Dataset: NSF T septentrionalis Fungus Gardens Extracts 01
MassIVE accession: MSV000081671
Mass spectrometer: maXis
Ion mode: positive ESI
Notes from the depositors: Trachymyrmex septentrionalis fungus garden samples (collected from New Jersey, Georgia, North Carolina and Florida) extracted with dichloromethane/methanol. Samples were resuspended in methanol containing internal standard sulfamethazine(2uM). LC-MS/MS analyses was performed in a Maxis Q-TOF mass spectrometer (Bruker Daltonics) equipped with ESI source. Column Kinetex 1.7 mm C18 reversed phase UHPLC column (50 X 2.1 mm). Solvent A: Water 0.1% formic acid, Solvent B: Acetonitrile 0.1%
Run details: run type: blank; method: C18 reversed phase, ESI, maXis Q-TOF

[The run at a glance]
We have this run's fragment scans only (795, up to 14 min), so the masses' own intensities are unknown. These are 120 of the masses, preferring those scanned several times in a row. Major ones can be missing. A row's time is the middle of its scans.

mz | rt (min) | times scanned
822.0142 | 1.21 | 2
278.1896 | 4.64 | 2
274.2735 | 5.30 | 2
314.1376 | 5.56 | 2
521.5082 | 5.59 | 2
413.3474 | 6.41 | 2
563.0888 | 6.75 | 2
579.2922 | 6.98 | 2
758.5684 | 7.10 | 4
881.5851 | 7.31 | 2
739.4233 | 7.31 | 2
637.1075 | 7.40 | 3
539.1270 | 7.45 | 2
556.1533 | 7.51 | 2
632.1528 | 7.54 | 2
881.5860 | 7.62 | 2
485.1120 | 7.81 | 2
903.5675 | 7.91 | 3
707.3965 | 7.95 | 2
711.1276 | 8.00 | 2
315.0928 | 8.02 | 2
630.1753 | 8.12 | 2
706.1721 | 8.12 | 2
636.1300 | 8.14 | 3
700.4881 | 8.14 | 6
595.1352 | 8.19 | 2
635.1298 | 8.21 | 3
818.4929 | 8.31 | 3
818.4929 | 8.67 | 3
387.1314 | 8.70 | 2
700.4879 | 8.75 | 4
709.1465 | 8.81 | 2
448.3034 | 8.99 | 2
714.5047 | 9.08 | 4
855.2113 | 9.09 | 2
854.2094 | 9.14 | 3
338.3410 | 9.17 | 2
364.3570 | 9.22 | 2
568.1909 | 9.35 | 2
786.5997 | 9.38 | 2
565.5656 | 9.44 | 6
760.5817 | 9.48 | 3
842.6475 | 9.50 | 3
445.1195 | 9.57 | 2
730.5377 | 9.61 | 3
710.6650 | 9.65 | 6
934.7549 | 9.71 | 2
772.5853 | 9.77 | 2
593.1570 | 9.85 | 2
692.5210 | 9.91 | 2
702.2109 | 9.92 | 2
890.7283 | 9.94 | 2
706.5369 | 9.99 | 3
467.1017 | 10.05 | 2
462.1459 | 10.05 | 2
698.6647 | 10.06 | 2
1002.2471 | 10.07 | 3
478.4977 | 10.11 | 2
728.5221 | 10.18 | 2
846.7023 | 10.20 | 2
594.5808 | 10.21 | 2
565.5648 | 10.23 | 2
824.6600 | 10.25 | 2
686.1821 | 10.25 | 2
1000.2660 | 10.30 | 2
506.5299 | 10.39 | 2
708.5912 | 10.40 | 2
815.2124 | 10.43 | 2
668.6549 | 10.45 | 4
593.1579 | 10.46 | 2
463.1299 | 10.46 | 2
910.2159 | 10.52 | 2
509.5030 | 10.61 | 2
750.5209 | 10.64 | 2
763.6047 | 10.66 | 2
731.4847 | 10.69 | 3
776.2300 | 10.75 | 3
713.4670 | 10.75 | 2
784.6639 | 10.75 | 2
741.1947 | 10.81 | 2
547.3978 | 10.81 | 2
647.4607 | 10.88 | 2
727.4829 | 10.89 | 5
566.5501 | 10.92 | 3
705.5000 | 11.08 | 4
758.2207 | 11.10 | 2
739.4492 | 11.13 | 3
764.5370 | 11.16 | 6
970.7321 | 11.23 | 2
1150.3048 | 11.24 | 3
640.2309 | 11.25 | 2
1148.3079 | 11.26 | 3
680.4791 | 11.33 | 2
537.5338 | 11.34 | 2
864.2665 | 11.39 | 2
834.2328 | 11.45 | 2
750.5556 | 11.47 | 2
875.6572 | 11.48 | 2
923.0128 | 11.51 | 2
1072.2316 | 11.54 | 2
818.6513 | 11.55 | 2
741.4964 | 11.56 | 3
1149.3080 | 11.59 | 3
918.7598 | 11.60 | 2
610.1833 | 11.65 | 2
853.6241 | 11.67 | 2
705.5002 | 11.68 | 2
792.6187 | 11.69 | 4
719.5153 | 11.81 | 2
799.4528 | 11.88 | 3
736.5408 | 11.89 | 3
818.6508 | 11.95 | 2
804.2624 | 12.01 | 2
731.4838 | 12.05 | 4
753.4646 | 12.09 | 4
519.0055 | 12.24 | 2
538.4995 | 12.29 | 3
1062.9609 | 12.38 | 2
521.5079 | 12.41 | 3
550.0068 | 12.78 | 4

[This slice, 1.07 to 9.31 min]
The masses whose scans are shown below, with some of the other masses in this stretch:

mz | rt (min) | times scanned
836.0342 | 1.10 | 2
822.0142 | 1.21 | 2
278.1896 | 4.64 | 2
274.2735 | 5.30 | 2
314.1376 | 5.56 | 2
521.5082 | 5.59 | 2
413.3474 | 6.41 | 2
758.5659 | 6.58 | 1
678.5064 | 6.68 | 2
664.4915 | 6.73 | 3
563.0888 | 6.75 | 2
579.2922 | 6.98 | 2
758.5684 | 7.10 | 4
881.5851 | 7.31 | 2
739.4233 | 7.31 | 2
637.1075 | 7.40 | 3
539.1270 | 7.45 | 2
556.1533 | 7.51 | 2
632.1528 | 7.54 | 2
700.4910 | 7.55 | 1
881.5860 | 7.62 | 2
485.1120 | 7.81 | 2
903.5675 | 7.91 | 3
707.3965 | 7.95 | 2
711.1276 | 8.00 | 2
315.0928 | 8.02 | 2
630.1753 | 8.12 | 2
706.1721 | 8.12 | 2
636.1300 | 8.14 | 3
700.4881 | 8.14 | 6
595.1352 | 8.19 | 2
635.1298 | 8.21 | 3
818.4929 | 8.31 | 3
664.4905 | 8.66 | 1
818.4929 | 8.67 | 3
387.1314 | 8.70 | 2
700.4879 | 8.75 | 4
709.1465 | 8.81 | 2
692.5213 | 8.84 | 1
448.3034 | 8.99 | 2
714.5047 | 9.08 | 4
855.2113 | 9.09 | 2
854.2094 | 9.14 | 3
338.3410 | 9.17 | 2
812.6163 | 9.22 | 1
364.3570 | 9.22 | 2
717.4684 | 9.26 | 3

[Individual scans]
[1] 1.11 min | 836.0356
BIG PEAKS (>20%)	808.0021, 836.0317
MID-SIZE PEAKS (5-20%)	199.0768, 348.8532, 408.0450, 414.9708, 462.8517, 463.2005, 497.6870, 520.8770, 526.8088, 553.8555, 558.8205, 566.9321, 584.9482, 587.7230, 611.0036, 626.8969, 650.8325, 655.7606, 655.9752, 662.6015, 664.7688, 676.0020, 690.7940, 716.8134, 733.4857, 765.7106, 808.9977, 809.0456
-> Neutral losses: C2H4 to 808.0021, C6H12O6 to 655.9752. No confident formula. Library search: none.

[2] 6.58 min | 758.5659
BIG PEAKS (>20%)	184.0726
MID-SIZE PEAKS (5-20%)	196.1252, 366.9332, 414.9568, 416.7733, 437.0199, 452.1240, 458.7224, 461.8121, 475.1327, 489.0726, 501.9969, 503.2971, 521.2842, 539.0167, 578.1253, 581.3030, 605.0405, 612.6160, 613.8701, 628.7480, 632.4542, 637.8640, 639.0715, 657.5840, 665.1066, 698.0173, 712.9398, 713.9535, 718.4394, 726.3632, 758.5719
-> Level 3: PC 34:2 | C42H80NO8P | [M+H]+. Only the total of carbons and double bonds is known.
Peak formulas, by exact mass:
- 184.0726 C5H15NO4P+
- 758.5719 C42H81NO8P+ precursor

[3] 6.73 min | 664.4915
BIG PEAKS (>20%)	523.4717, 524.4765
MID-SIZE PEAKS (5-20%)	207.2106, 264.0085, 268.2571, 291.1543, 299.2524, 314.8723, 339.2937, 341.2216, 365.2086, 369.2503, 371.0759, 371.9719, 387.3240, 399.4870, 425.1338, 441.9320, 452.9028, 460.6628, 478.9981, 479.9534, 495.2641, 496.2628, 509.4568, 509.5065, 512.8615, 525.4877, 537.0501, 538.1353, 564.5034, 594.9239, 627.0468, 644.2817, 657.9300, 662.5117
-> Lipid: PE 30:0 (C35H70NO8P, [M+H]+).
Peak formulas, by exact mass:
- 207.2106 C15H27+
- 365.2086 C17H34O6P+
- 369.2503 C20H35NO5+•
- 509.4568 C32H61O4+
- 523.4717 C33H63O4+
- 525.4877 C33H65O4+

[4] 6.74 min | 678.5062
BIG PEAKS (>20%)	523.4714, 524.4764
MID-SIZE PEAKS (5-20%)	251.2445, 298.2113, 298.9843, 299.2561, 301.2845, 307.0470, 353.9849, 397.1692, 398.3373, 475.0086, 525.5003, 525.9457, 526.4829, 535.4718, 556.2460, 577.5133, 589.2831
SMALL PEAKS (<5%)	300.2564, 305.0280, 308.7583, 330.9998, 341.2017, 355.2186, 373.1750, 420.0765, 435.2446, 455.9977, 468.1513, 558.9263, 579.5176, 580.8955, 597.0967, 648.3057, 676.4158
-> Ion formula C36H73NO8P+; adduct and structure open.
Peak formulas, by exact mass:
- 523.4714 C33H63O4+
- 526.4829 C32H64NO4+
- 535.4718 C34H63O4+

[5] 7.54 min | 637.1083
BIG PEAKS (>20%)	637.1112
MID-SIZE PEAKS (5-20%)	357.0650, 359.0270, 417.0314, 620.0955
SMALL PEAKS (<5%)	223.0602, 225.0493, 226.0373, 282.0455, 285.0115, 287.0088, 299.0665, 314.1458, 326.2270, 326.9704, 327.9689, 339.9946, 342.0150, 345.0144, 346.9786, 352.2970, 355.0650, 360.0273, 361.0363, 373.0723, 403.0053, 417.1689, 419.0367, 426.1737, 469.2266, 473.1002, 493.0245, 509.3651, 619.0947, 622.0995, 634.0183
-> Tentative formulas, best first: C33H21N2O12+, score 0.44. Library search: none.

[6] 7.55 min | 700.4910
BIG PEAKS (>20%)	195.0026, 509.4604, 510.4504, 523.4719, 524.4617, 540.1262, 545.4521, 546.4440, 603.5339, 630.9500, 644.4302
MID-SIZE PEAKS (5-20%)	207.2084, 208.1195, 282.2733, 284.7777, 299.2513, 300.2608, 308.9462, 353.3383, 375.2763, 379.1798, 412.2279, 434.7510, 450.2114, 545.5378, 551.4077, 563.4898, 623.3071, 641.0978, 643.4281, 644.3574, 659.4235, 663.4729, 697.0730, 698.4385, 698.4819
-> Best ion formula, uncertain: C38H71NO8P+.

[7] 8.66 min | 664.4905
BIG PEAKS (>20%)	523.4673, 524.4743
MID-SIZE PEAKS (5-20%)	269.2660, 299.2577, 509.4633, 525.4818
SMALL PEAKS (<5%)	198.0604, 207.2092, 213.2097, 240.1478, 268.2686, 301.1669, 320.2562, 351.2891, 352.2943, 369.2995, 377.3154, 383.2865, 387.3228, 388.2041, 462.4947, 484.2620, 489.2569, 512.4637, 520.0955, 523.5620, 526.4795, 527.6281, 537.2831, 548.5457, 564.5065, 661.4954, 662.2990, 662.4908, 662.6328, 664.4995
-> Best ion formula, uncertain: C35H71NO8P+. A better scan would help confirm this.

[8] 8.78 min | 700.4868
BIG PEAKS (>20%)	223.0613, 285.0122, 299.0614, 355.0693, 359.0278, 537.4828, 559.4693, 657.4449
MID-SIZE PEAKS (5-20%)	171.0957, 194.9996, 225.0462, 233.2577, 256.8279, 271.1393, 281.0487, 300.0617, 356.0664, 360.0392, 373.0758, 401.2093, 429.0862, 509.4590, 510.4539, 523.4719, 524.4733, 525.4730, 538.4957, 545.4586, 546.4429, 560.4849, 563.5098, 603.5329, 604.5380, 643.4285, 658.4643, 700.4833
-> Best ion formula, uncertain: C36H72NNaO8P+.
Peak formulas, by exact mass:
- 509.4590 C35H59NO+•
- 523.4719 C33H63O4+
- 537.4828 C32H66NaO4+
- 545.4586 C35H61O4+
- 559.4693 C34H64NaO4+
- 643.4285 C33H65NaO8P+
- 657.4449 C34H67NaO8P+
- 700.4833 C36H72NNaO8P+ precursor

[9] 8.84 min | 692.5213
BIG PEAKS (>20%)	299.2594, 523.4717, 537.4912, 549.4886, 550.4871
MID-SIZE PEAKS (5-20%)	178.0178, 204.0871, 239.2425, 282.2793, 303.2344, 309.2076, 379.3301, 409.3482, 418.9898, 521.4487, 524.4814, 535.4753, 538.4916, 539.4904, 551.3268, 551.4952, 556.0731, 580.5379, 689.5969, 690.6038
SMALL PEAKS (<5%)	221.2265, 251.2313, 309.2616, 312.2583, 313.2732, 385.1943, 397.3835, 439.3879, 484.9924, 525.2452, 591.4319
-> Best ion formula, uncertain: C37H75NO8P+. Likely class: Glycerophospholipids.
Peak formulas, by exact mass:
- 204.0871 C8H14NO5+
- 221.2265 C16H29+
- 282.2793 C18H36NO+
- 299.2594 C21H33N+•
- 313.2732 C19H37O3+
- 523.4717 C33H63O4+
- 524.4814 C36H62NO+
- 549.4886 C35H65O4+

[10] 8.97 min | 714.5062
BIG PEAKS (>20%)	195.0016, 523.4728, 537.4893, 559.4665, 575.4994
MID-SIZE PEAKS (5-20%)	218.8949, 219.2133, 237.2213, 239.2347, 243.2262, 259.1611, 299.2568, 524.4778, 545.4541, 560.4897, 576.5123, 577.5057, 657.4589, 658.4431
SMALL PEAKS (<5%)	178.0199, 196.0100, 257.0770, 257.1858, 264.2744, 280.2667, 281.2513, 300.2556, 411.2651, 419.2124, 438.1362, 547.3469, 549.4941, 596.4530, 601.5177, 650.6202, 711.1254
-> Ion formula C39H73NO8P+; adduct and structure open. A better scan would help confirm this.

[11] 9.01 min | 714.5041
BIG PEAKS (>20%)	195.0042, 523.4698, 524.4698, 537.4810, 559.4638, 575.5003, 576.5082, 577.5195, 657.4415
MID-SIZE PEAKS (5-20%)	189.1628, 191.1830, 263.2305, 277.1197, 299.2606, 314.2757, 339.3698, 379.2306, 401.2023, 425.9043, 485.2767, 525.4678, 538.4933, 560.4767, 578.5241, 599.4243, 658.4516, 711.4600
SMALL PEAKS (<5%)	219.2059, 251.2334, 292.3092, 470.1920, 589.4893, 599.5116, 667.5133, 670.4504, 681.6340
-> Likely the lipid PE 34:3 (C39H72NO8P, [M+H]+). A better scan would help confirm this.
Peak formulas, by exact mass:
- 189.1628 C14H21+
- 195.0042 C5H8O6P+
- 277.1197 C12H22O5P+
- 299.2606 C21H33N+•
- 523.4698 C33H63O4+
- 525.4678 C36H61O2+
- 560.4767 C36H64O4+•
- 575.5003 C37H67O4+
- 577.5195 C37H69O4+
- 599.4243 C37H60O4P+

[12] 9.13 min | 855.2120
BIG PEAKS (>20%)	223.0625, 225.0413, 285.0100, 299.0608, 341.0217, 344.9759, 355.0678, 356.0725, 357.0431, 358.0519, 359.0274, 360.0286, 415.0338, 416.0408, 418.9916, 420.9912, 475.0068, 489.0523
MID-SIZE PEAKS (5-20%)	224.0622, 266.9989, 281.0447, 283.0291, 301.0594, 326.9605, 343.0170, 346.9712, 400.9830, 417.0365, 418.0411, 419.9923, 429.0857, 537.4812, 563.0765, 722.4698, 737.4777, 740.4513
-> Likely siloxane background ion.

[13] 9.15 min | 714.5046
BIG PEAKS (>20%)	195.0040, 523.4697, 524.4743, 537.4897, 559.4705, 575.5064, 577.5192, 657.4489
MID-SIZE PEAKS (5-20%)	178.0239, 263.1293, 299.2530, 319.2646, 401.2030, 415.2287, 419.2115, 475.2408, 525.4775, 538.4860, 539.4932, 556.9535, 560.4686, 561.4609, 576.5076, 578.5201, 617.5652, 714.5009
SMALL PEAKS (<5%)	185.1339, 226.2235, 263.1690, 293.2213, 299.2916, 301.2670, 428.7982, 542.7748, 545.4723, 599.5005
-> Likely the lipid PE 34:3 (C39H72NO8P, [M+H]+). A better scan would help confirm this.
Peak formulas, by exact mass:
- 523.4697 C33H63O4+
- 559.4705 C36H63O4+
- 560.4686 C35H62NO4+
- 577.5192 C37H69O4+
- 657.4489 C36H66O8P+
- 714.5009 C39H73NO8P+ precursor

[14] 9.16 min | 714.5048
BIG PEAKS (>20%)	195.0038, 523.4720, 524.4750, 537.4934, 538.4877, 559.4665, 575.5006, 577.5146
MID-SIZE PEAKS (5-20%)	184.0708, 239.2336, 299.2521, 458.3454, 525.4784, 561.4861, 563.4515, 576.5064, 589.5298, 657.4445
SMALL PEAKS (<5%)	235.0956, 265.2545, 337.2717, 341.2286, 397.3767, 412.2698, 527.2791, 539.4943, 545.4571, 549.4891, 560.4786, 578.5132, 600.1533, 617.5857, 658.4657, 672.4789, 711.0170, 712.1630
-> Ion formula C39H73NO8P+; adduct and structure open. A better scan would help confirm this.

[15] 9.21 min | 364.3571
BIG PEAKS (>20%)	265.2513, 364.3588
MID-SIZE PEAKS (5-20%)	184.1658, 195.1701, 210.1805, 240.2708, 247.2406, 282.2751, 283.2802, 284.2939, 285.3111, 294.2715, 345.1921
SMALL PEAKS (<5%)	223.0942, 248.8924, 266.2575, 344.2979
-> Best ion formula, uncertain: C24H46NO+.

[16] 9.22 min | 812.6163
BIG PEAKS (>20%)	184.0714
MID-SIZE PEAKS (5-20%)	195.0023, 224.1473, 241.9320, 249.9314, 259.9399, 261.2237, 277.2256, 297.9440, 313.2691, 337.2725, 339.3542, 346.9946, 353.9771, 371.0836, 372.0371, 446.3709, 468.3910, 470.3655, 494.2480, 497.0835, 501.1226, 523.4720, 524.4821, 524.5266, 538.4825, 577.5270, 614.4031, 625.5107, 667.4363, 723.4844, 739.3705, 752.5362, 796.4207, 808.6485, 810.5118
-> Best ion formula, uncertain: C46H87NO8P+.

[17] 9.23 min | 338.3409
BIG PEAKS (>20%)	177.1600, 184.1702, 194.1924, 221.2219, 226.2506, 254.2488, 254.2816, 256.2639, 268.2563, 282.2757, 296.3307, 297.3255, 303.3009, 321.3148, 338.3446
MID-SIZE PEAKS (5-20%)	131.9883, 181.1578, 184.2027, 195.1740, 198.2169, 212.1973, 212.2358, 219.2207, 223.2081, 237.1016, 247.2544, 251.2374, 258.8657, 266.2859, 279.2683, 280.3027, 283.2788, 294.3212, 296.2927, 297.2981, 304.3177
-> Neutral losses: NH3 to 321.3148, C2H2O to 296.3307, C3H9N to 279.2683. No confident formula. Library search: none.

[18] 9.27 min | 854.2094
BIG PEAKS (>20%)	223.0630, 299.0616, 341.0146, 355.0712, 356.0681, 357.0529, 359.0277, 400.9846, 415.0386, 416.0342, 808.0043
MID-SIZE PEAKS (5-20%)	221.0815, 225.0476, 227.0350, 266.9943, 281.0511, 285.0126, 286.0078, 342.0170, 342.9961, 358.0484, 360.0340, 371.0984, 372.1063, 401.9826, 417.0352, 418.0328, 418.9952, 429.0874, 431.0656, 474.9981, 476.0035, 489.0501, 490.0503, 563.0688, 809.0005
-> Likely siloxane background ion.

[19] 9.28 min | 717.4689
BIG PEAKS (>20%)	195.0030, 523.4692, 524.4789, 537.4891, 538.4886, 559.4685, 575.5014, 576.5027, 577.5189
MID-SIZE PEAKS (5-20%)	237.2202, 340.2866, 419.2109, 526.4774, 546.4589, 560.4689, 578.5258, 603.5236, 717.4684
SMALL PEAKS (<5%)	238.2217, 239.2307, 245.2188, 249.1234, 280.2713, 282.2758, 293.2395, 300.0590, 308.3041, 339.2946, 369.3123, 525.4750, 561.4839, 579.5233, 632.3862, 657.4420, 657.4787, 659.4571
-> Best ion formula, uncertain: C38H70O10P+.
Peak formulas, by exact mass:
- 237.2202 C16H29O+
- 523.4692 C33H63O4+
- 537.4891 C34H65O4+
- 575.5014 C37H67O4+
- 577.5189 C37H69O4+
- 717.4684 C38H70O10P+ precursor

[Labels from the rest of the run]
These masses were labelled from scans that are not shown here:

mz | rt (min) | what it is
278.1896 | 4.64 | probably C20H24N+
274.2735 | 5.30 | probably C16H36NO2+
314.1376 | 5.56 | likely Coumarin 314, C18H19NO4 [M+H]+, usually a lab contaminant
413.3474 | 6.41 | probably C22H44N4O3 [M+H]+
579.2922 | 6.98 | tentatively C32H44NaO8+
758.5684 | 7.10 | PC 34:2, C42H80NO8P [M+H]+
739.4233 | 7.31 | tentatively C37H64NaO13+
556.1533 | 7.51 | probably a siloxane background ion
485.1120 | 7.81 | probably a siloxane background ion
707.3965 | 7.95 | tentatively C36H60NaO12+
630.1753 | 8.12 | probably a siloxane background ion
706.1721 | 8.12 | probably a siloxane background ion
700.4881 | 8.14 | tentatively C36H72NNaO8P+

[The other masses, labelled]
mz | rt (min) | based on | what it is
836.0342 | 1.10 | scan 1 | unlabelled
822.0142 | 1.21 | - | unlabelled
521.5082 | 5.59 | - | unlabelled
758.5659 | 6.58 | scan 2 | PC 34:2, C42H80NO8P [M+H]+
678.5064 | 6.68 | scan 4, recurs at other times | C36H73NO8P+ (perhaps background, or a peak's tail)
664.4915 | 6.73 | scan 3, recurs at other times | PE 30:0, C35H70NO8P [M+H]+ (perhaps background, or a peak's tail)
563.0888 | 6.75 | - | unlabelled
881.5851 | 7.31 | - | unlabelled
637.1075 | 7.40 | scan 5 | unlabelled
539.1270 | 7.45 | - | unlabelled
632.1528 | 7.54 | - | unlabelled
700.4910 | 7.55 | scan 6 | tentatively C38H71NO8P+
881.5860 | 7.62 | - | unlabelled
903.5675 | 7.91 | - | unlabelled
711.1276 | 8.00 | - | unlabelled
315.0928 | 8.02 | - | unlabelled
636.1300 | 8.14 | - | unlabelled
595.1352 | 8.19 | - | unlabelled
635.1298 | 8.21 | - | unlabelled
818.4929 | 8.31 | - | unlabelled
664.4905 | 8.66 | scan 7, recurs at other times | tentatively C35H71NO8P+ (perhaps background, or a peak's tail)
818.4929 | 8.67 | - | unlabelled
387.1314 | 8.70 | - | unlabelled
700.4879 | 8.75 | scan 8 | tentatively C36H72NNaO8P+
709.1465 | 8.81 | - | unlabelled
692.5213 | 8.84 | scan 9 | tentatively C37H75NO8P+
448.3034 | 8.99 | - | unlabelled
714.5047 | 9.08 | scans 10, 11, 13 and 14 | likely PE 34:3, C39H72NO8P [M+H]+
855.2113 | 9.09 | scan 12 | probably a siloxane background ion
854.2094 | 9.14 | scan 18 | probably a siloxane background ion
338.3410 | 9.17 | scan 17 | unlabelled
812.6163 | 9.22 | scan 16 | tentatively C46H87NO8P+
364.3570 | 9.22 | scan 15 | tentatively C24H46NO+
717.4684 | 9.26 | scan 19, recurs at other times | tentatively C38H70O10P+ (perhaps background, or a peak's tail)